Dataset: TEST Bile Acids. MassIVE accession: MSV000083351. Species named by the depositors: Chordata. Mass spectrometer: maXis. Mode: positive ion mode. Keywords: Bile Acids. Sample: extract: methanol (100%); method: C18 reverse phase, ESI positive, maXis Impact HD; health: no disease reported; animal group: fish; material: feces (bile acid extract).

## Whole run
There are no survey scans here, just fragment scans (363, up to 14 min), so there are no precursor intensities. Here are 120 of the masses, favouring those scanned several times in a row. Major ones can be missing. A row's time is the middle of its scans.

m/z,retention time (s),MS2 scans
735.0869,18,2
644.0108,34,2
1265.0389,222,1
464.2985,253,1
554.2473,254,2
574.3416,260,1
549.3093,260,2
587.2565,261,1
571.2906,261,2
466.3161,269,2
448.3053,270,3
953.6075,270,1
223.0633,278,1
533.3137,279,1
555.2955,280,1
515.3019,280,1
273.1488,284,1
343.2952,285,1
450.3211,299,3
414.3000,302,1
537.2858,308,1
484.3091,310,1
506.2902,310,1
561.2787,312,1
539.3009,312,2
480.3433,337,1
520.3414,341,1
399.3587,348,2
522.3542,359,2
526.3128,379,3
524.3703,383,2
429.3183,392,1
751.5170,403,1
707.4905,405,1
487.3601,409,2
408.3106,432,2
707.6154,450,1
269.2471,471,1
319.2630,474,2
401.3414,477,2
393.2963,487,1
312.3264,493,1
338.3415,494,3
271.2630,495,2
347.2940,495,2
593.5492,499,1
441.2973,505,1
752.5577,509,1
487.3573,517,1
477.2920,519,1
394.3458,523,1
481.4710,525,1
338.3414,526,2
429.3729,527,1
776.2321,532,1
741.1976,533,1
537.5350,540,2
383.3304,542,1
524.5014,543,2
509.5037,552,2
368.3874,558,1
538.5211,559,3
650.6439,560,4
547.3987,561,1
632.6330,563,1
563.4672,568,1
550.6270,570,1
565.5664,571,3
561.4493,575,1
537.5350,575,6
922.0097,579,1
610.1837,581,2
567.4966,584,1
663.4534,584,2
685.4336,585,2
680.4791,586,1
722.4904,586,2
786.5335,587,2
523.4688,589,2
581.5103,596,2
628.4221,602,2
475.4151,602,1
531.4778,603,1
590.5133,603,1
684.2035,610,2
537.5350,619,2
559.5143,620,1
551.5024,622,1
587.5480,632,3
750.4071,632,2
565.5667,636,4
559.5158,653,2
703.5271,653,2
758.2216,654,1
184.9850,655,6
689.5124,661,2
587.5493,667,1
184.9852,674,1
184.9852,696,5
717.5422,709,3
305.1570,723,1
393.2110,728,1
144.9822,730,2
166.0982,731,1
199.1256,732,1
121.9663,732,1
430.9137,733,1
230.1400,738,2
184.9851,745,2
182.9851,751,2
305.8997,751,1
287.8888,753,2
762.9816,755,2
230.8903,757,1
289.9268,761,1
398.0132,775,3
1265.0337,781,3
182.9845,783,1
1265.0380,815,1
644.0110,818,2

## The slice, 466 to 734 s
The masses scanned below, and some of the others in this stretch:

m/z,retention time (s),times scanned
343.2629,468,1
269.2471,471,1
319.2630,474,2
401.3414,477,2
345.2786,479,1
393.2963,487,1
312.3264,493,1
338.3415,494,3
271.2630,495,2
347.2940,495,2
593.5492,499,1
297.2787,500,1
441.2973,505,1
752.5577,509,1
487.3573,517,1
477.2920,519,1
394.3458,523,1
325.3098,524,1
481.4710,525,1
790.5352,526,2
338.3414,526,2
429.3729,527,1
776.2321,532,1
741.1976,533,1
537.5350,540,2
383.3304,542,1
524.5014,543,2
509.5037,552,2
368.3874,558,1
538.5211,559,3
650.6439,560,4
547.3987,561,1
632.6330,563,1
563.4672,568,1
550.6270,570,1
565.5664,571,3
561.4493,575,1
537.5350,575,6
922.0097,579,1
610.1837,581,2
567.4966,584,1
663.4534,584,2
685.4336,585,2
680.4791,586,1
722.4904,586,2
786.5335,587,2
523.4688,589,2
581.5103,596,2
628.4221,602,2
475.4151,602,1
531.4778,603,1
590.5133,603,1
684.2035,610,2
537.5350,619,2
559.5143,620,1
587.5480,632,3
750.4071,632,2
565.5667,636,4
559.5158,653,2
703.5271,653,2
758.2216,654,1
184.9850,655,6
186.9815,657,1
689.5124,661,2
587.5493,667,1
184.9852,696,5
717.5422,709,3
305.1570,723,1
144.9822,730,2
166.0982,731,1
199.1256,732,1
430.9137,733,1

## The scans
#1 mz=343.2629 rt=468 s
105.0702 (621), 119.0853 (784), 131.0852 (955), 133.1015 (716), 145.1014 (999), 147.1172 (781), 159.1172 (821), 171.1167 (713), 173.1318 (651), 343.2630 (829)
Tentatively the lipid FA 22:6 methyl ester (C23H34O2, [M+H]+). Estimated probability 0.68.
Peak formulas, by exact mass:
  105.0702 = C8H9+
  119.0853 = C9H11+
  131.0852 = C10H11+
  133.1015 = C10H13+
  145.1014 = C11H13+
  147.1172 = C11H15+
  159.1172 = C12H15+
  171.1167 = C13H15+
  173.1318 = C13H17+
  343.2630 = C23H35O2+ precursor

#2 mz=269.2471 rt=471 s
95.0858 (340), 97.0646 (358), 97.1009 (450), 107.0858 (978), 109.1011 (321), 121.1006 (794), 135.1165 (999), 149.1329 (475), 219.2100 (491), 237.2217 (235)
Probably FA 16:1 methyl ester, C17H32O2, as [M+H]+. Estimated probability 0.72.
Peak formulas, by exact mass:
  95.0858 = C7H11+
  97.0646 = C6H9O+
  97.1009 = C7H13+
  107.0858 = C8H11+
  109.1011 = C8H13+
  121.1006 = C9H13+
  135.1165 = C10H15+
  219.2100 = C16H27+
  237.2217 = C16H29O+

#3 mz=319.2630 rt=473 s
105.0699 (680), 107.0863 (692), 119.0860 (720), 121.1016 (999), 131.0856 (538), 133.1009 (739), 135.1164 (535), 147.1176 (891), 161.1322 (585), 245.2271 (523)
Tentatively the lipid FA 20:4 methyl ester (C21H34O2, [M+H]+). Estimated probability 0.59.
Peak formulas, by exact mass:
  105.0699 = C8H9+
  107.0863 = C8H11+
  119.0860 = C9H11+
  121.1016 = C9H13+
  131.0856 = C10H11+
  133.1009 = C10H13+
  135.1164 = C10H15+
  161.1322 = C12H17+

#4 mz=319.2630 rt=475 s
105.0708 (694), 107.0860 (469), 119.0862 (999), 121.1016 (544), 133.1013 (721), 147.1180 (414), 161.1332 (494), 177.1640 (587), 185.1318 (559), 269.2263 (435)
Low-mass fragments fit 133.1013 C10H13+, 121.1016 C9H13+, 107.0860 C8H11+. No formula scored well. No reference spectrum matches.

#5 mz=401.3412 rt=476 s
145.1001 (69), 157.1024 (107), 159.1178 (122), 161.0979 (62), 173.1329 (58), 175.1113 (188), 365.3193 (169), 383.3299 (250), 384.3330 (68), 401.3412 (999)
The ion is C27H45O2+. A better scan would help confirm this. Estimated probability 0.98.
Chance of each structure for C27H44O2 [M+H]+:
  alfacalcidol, C=C1C(=CC=C2CCCC3(C)C2CCC3C(C)CCCC(C)C)CC(O)CC1O: 0.24
  7-Oxocholesterol, CC(C)CCCC(C)C1CCC2C3C(=O)C=C4CC(O)CCC4(C)C3CCC12C: 0.13
  CC(C)CCCC(C)C1CCC2C3CCC45OC4C(=O)CCC5(C)C3CCC12C: 0.07
  not listed: 0.56
Peak formulas, by exact mass:
  145.1001 = C11H13+
  173.1329 = C13H17+
  175.1113 = C12H15O+
  365.3193 = C27H41+
  383.3299 = C27H43O+
  401.3412 = C27H45O2+ precursor

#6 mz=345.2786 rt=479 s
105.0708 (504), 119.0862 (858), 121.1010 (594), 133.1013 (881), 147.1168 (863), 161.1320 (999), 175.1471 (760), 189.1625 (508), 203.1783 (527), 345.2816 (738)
Formula candidates: C23H37O2+, score 0.64. Assuming C23H37O2+: assigned product ions: 203.1783 C15H23+, 175.1471 C13H19+, 161.1320 C12H17+, 147.1168 C11H15+, 133.1013 C10H13+, 121.1010 C9H13+, 119.0862 C9H11+. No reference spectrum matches.

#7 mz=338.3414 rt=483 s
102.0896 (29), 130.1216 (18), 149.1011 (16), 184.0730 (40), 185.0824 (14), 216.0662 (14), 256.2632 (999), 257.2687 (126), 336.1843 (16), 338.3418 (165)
The ion is C22H44NO+. A better scan would help confirm this. Estimated probability 0.94.
Chance of each structure for C22H43NO [M+H]+:
  N-cyclohexylhexadecanamide, CCCCCCCCCCCCCCCC(=O)NC1CCCCC1: 0.18
  not listed: 0.82
Peak formulas, by exact mass:
  256.2632 = C16H34NO+
  338.3418 = C22H44NO+ precursor

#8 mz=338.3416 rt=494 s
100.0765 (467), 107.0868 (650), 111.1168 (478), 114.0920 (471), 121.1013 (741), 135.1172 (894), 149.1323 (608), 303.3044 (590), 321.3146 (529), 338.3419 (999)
Tentatively the lipid FA 22:1 amide (C22H43NO, [M+H]+). Estimated probability 0.50.
Peak formulas, by exact mass:
  100.0765 = C5H10NO+
  111.1168 = C8H15+
  114.0920 = C6H12NO+
  121.1013 = C9H13+
  135.1172 = C10H15+
  149.1323 = C11H17+
  303.3044 = C22H39+
  321.3146 = C22H41O+
  338.3419 = C22H44NO+ precursor

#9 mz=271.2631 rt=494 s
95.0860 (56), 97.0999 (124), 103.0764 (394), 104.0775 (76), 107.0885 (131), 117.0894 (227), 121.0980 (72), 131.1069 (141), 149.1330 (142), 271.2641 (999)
The ion is C17H35O2+.

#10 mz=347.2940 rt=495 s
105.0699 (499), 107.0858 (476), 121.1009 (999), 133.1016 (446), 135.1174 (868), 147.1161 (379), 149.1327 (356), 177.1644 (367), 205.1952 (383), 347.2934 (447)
Tentatively the lipid FA 22:4 methyl ester (C23H38O2, [M+H]+). Estimated probability 0.59.
Peak formulas, by exact mass:
  105.0699 = C8H9+
  107.0858 = C8H11+
  121.1009 = C9H13+
  133.1016 = C10H13+
  135.1174 = C10H15+
  147.1161 = C11H15+
  149.1327 = C11H17+
  177.1644 = C13H21+
  205.1952 = C15H25+
  347.2934 = C23H39O2+ precursor

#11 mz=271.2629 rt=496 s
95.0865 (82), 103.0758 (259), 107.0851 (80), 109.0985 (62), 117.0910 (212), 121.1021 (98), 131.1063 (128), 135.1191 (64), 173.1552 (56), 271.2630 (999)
Tentatively Methyl hexadecanoate, CCCCCCCCCCCCCCCC(=O)OC or a related isomer (C17H34O2, [M+H]+). Estimated probability 0.58. Class: Fatty Acyls.
Peak formulas, by exact mass:
  103.0758 = C5H11O2+
  107.0851 = C8H11+
  117.0910 = C6H13O2+
  131.1063 = C7H15O2+
  271.2630 = C17H35O2+ precursor

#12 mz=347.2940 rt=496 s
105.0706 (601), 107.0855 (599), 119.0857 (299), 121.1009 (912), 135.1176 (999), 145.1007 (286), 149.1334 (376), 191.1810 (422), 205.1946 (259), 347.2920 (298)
Tentatively the lipid FA 22:4 methyl ester (C23H38O2, [M+H]+). A better scan would help confirm this. Estimated probability 0.56.
Peak formulas, by exact mass:
  105.0706 = C8H9+
  107.0855 = C8H11+
  119.0857 = C9H11+
  121.1009 = C9H13+
  135.1176 = C10H15+
  145.1007 = C11H13+
  205.1946 = C15H25+
  347.2920 = C23H39O2+ precursor

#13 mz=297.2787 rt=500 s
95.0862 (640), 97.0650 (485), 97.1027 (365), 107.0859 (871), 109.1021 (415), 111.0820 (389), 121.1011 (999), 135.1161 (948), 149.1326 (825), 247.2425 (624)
Ion C19H37O2+, likely [M+H]+ of C19H36O2; structure open. Estimated probability 0.81. Class: Fatty Acyls.
Peak formulas, by exact mass:
  95.0862 = C7H11+
  97.0650 = C6H9O+
  107.0859 = C8H11+
  121.1011 = C9H13+
  135.1161 = C10H15+
  149.1326 = C11H17+
  247.2425 = C18H31+

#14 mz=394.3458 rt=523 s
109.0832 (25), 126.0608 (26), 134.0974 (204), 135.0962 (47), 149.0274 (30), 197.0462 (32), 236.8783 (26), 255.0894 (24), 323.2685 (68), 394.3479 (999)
The ion is C28H44N+. A better scan would help confirm this.

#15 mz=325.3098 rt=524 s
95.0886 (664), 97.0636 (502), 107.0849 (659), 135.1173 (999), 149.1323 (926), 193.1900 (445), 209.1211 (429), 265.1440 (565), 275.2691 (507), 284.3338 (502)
Ion C21H41O2+, likely [M+H]+ of C21H40O2; structure open. Much of the strong signal is not assigned to this ion.

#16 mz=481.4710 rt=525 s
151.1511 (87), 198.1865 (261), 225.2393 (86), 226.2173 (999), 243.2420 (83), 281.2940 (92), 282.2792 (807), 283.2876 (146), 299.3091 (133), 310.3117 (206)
Ion C30H61N2O2+, likely [M+H]+ of C30H60N2O2; structure open.

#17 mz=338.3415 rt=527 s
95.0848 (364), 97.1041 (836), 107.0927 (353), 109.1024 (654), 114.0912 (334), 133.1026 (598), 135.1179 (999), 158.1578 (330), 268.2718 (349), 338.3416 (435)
Ion C22H44NO+, likely [M+H]+ of C22H43NO; structure open.

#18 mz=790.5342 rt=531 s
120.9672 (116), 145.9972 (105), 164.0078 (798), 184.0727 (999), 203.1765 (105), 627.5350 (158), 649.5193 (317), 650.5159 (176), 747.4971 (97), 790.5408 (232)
Tentative composition C45H77NO8P+. Estimated probability 0.71. Class: Glycerophospholipids.
Peak formulas, by exact mass:
  184.0727 = C5H15NO4P+
  627.5350 = C41H71O4+
  649.5193 = C43H69O4+
  650.5159 = C42H68NO4+
  747.4971 = C43H72O8P+
  790.5408 = C45H77NO8P+ precursor

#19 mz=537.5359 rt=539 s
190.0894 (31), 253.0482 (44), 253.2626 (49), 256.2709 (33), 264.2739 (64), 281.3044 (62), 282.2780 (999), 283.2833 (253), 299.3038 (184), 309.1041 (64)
Ion C34H69N2O2+, likely [M+H]+ of C34H68N2O2; structure open. A better scan would help confirm this. Estimated probability 0.87.
Chance of each structure for C34H68N2O2 [M+H]+:
  N-[2-(hexadecanoylamino)ethyl]hexadecanamide, CCCCCCCCCCCCCCCC(=O)NCCNC(=O)CCCCCCCCCCCCCCC: 0.37
  2-hexyl-N-[2-(2-hexyldecanoylamino)ethyl]decanamide, CCCCCCCCC(CCCCCC)C(=O)NCCNC(=O)C(CCCCCC)CCCCCCCC: 0.03
  not listed: 0.60
Peak formulas, by exact mass:
  253.2626 = C16H33N2+
  282.2780 = C18H36NO+

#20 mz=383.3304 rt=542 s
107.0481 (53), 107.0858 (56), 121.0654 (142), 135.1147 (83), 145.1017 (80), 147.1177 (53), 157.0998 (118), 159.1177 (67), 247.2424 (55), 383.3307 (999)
The ion is C27H43O+.

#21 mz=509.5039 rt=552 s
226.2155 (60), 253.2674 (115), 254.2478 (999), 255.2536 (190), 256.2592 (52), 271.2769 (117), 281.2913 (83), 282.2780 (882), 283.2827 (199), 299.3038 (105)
Tentatively N-[2-(tetradecanoylamino)ethyl]hexadecanamide, CCCCCCCCCCCCCCCC(=O)NCCNC(=O)CCCCCCCCCCCCC or a related isomer (C32H64N2O2, [M+H]+). Estimated probability 0.50. Class: Fatty Acyls.
Peak formulas, by exact mass:
  226.2155 = C14H28NO+
  254.2478 = C16H32NO+
  282.2780 = C18H36NO+

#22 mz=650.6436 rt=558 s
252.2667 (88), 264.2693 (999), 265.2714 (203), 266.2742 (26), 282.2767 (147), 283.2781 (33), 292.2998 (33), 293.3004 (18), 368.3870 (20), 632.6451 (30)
The ion is C42H84NO3+. A better scan would help confirm this.

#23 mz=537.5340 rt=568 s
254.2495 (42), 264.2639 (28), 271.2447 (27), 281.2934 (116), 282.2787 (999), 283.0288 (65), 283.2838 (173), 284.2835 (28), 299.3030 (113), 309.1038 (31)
Tentatively N-(1-amino-3-hydroxyoctadec-4-en-2-yl)hexadecanamide, CCCCCCCCCCCCCC=CC(O)C(CN)NC(=O)CCCCCCCCCCCCCCC or a related isomer (C34H68N2O2, [M+H]+). A better scan would help confirm this. Estimated probability 0.53.
Peak formulas, by exact mass:
  282.2787 = C18H36NO+

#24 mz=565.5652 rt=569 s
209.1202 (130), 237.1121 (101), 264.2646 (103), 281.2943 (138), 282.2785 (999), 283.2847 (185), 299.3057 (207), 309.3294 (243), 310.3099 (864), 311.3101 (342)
Likely N-[2-(hexadecanoylamino)ethyl]octadecanamide, CCCCCCCCCCCCCCCCCC(=O)NCCNC(=O)CCCCCCCCCCCCCCC or a close isomer (C36H72N2O2, [M+H]+). Estimated probability 0.72.
Peak formulas, by exact mass:
  281.2943 = C18H37N2+
  282.2785 = C18H36NO+
  299.3057 = C18H39N2O+
  310.3099 = C20H40NO+

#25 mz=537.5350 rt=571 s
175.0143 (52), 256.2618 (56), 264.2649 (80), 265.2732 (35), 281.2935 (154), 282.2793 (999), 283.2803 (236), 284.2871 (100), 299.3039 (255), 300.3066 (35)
Ion C34H69N2O2+, likely [M+H]+ of C34H68N2O2; structure open. A better scan would help confirm this. Estimated probability 0.75.
Chance of each structure for C34H68N2O2 [M+H]+:
  N-[2-(hexadecanoylamino)ethyl]hexadecanamide, CCCCCCCCCCCCCCCC(=O)NCCNC(=O)CCCCCCCCCCCCCCC: 0.36
  not listed: 0.64
Peak formulas, by exact mass:
  282.2793 = C18H36NO+

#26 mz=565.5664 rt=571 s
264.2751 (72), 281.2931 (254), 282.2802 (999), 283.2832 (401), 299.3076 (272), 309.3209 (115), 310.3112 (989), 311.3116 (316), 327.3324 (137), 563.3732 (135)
The ion is C36H73N2O2+. A better scan would help confirm this.

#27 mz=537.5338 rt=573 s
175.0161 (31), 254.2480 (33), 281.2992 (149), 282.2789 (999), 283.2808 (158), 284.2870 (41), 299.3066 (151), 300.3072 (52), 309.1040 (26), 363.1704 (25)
Tentative composition C34H69N2O2+. A better scan would help confirm this. Estimated probability 0.66.
Chance of each structure for C34H68N2O2 [M+H]+:
  N-[2-(hexadecanoylamino)ethyl]hexadecanamide, CCCCCCCCCCCCCCCC(=O)NCCNC(=O)CCCCCCCCCCCCCCC: 0.31
  not listed: 0.69
Peak formulas, by exact mass:
  282.2789 = C18H36NO+

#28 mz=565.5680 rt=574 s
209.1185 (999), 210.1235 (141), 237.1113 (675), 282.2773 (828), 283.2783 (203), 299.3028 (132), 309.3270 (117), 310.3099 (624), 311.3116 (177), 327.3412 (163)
The ion is C36H73N2O2+. A better scan would help confirm this.

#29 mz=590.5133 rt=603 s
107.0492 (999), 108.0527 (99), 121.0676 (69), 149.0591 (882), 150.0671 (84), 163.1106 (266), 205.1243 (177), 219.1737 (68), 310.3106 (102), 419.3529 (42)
Ion C37H68NO4+, likely [M+NH4]+ of C37H64O4; structure open. Estimated probability 0.88.
Peak formulas, by exact mass:
  107.0492 = C7H7O+
  149.0591 = C9H9O2+
  163.1106 = C11H15O+
  219.1737 = C15H23O+
  310.3106 = C20H40NO+
  419.3529 = C27H47O3+

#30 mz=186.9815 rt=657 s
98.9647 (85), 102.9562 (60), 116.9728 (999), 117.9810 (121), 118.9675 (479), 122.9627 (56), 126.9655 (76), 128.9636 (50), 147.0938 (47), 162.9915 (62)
Likely inorganic or metal-containing ion. Estimated probability 0.80.

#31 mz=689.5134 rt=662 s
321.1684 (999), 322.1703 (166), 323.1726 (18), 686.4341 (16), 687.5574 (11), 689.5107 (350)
Formula candidates: C45H69O5+, score 0.36. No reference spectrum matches.

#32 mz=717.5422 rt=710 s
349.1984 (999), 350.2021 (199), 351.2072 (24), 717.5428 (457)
Ion C45H74NaO5+, likely [M+Na]+ of C45H74O5; structure open. Estimated probability 0.82.
Chance of each structure for C45H74O5 [M+Na]+:
  CCCCCC(O)C=CC1C(O)CC(O)C1CC=CCC(=O)OC1CCC2(C)C(=CCC3C2CCC2(C)C(C(C)CCCC(C)C)CCC32)C1: 0.45
  not listed: 0.55
Peak formulas, by exact mass:
  349.1984 = C18H30NaO5+
  717.5428 = C45H74NaO5+ precursor

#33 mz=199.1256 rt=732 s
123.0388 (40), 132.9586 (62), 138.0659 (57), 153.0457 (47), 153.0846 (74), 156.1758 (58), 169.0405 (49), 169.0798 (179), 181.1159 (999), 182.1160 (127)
Precursor loses H2O to 181.1159. No formula scored well. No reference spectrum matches.

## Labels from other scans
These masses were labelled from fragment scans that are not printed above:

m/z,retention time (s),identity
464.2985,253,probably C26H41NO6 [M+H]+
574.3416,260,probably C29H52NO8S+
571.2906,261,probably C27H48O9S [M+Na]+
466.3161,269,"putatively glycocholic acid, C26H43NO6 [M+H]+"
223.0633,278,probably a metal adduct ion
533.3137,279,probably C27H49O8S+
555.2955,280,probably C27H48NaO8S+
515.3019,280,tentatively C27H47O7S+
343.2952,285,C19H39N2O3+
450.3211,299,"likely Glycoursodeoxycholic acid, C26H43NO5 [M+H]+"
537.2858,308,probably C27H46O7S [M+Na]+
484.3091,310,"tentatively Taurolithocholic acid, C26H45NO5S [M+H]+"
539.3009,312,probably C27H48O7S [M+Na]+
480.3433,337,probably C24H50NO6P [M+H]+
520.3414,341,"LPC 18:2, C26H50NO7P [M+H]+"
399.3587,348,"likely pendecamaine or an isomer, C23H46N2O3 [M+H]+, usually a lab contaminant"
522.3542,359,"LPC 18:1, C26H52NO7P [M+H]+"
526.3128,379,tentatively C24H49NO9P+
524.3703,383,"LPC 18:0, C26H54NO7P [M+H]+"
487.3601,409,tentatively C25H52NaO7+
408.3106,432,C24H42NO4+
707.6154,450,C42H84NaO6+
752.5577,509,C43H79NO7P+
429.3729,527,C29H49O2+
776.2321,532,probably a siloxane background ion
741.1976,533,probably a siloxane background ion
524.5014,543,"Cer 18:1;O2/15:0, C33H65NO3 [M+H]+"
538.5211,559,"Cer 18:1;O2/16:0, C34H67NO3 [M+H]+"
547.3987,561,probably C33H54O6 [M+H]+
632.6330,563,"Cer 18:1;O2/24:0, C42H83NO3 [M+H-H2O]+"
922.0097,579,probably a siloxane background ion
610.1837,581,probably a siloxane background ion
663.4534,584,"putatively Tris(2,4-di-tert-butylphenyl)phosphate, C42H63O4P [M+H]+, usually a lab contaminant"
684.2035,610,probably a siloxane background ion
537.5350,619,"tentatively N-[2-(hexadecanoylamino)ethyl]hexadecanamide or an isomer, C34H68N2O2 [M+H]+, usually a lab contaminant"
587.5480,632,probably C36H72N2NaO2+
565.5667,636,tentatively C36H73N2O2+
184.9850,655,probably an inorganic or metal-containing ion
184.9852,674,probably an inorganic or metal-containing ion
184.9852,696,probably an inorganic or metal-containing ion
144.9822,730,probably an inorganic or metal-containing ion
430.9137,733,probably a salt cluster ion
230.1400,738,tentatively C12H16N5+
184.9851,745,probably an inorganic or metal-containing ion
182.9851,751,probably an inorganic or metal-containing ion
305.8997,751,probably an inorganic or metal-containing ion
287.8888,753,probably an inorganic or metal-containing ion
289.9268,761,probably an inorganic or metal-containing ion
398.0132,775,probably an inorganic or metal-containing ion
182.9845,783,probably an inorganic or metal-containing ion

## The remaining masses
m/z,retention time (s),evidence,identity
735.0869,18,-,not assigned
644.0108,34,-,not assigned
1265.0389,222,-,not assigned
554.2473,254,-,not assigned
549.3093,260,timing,probably [M+H]+ of the molecule that gives 571.2906 (C27H48O9S)
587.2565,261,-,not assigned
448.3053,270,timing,probably [M+H-H2O]+ of the molecule that gives 466.3161 (putatively glycocholic acid)
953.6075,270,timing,probably [2M+Na]+ of the molecule that gives 466.3161 (putatively glycocholic acid)
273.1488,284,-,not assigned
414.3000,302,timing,probably [M+H-2H2O]+ of the molecule that gives 450.3211 (likely Glycoursodeoxycholic acid)
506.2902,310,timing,probably [M+Na]+ of the molecule that gives 484.3091 (tentatively Taurolithocholic acid)
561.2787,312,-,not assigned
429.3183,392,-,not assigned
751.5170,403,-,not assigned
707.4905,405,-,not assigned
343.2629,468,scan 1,"tentatively FA 22:6 methyl ester, C23H34O2 [M+H]+"
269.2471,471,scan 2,"likely FA 16:1 methyl ester, C17H32O2 [M+H]+"
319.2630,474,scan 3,"tentatively FA 20:4 methyl ester, C21H34O2 [M+H]+"
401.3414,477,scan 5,probably C27H45O2+
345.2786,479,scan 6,not assigned
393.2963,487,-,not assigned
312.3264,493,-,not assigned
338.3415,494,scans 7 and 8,"tentatively FA 22:1 amide, C22H43NO [M+H]+, usually a lab contaminant"
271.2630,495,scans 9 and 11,"tentatively Methyl hexadecanoate or an isomer, C17H34O2 [M+H]+"
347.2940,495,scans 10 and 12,"tentatively FA 22:4 methyl ester, C23H38O2 [M+H]+"
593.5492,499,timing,probably [2M+H]+ of the molecule that gives 297.2787 (C19H36O2)
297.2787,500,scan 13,probably C19H36O2 [M+H]+
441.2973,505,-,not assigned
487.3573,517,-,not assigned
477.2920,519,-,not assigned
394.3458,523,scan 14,probably C28H44N+
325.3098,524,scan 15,probably C21H40O2 [M+H]+ (the spectrum may be mixed)
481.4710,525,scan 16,probably C30H60N2O2 [M+H]+
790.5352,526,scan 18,tentatively C45H77NO8P+
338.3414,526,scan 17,probably C22H43NO [M+H]+
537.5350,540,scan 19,probably C34H68N2O2 [M+H]+
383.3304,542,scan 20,probably C27H43O+
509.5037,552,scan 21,"tentatively N-[2-(tetradecanoylamino)ethyl]hexadecanamide or an isomer, C32H64N2O2 [M+H]+, usually a lab contaminant"
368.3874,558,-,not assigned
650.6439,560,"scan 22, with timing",probably [M+H]+ of the molecule that gives 632.6330 (Cer 18:1;O2/24:0)
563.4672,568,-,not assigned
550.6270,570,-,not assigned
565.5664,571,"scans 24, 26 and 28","likely N-[2-(hexadecanoylamino)ethyl]octadecanamide or an isomer, C36H72N2O2 [M+H]+, usually a lab contaminant"
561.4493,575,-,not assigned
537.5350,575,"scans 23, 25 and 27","tentatively N-(1-amino-3-hydroxyoctadec-4-en-2-yl)hexadecanamide or an isomer, C34H68N2O2 [M+H]+"
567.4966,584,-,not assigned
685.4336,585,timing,"probably [M+Na]+ of the molecule that gives 663.4534 (putatively Tris(2,4-di-tert-butylphenyl)phosphate), usually a lab contaminant"
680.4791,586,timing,"probably [M+NH4]+ of the molecule that gives 663.4534 (putatively Tris(2,4-di-tert-butylphenyl)phosphate), usually a lab contaminant"
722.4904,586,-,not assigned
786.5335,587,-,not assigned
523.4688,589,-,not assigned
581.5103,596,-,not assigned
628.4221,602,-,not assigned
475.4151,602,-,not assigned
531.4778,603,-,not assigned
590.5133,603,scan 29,probably C37H64O4 [M+NH4]+
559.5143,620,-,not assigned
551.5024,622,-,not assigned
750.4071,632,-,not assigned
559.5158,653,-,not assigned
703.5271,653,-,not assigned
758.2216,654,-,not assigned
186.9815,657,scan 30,probably an inorganic or metal-containing ion
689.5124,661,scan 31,not assigned
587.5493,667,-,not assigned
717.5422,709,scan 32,probably C45H74O5 [M+Na]+
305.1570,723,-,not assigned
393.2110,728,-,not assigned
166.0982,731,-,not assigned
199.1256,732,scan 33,not assigned
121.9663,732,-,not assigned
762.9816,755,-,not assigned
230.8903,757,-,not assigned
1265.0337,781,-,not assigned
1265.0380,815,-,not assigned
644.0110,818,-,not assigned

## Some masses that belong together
- At 261 s, 2 masses probably come from one molecule, C27H48O9S: 571.2906 [M+Na]+ and 549.3093 [M+H]+.
- At 269 s, 3 masses probably come from one molecule, putatively glycocholic acid (C26H43NO6): 466.3161 [M+H]+, 448.3053 [M+H-H2O]+ and 953.6075 [2M+Na]+.
- At 299 s, 2 masses probably come from one molecule, likely Glycoursodeoxycholic acid (C26H43NO5): 450.3211 [M+H]+ and 414.3000 [M+H-2H2O]+.
- At 310 s, 2 masses probably come from one molecule, tentatively Taurolithocholic acid (C26H45NO5S): 484.3091 [M+H]+ and 506.2902 [M+Na]+.
- At 500 s, 2 masses probably come from one molecule, C19H36O2: 297.2787 [M+H]+ and 593.5492 [2M+H]+.
- At 563 s, 2 masses probably come from one molecule, Cer 18:1;O2/24:0 (C42H83NO3): 632.6330 [M+H-H2O]+ and 650.6439 [M+H]+.
- At 584 s, 3 masses probably come from one molecule, putatively Tris(2,4-di-tert-butylphenyl)phosphate (C42H63O4P), usually a lab contaminant: 663.4534 [M+H]+, 685.4336 [M+Na]+ and 680.4791 [M+NH4]+.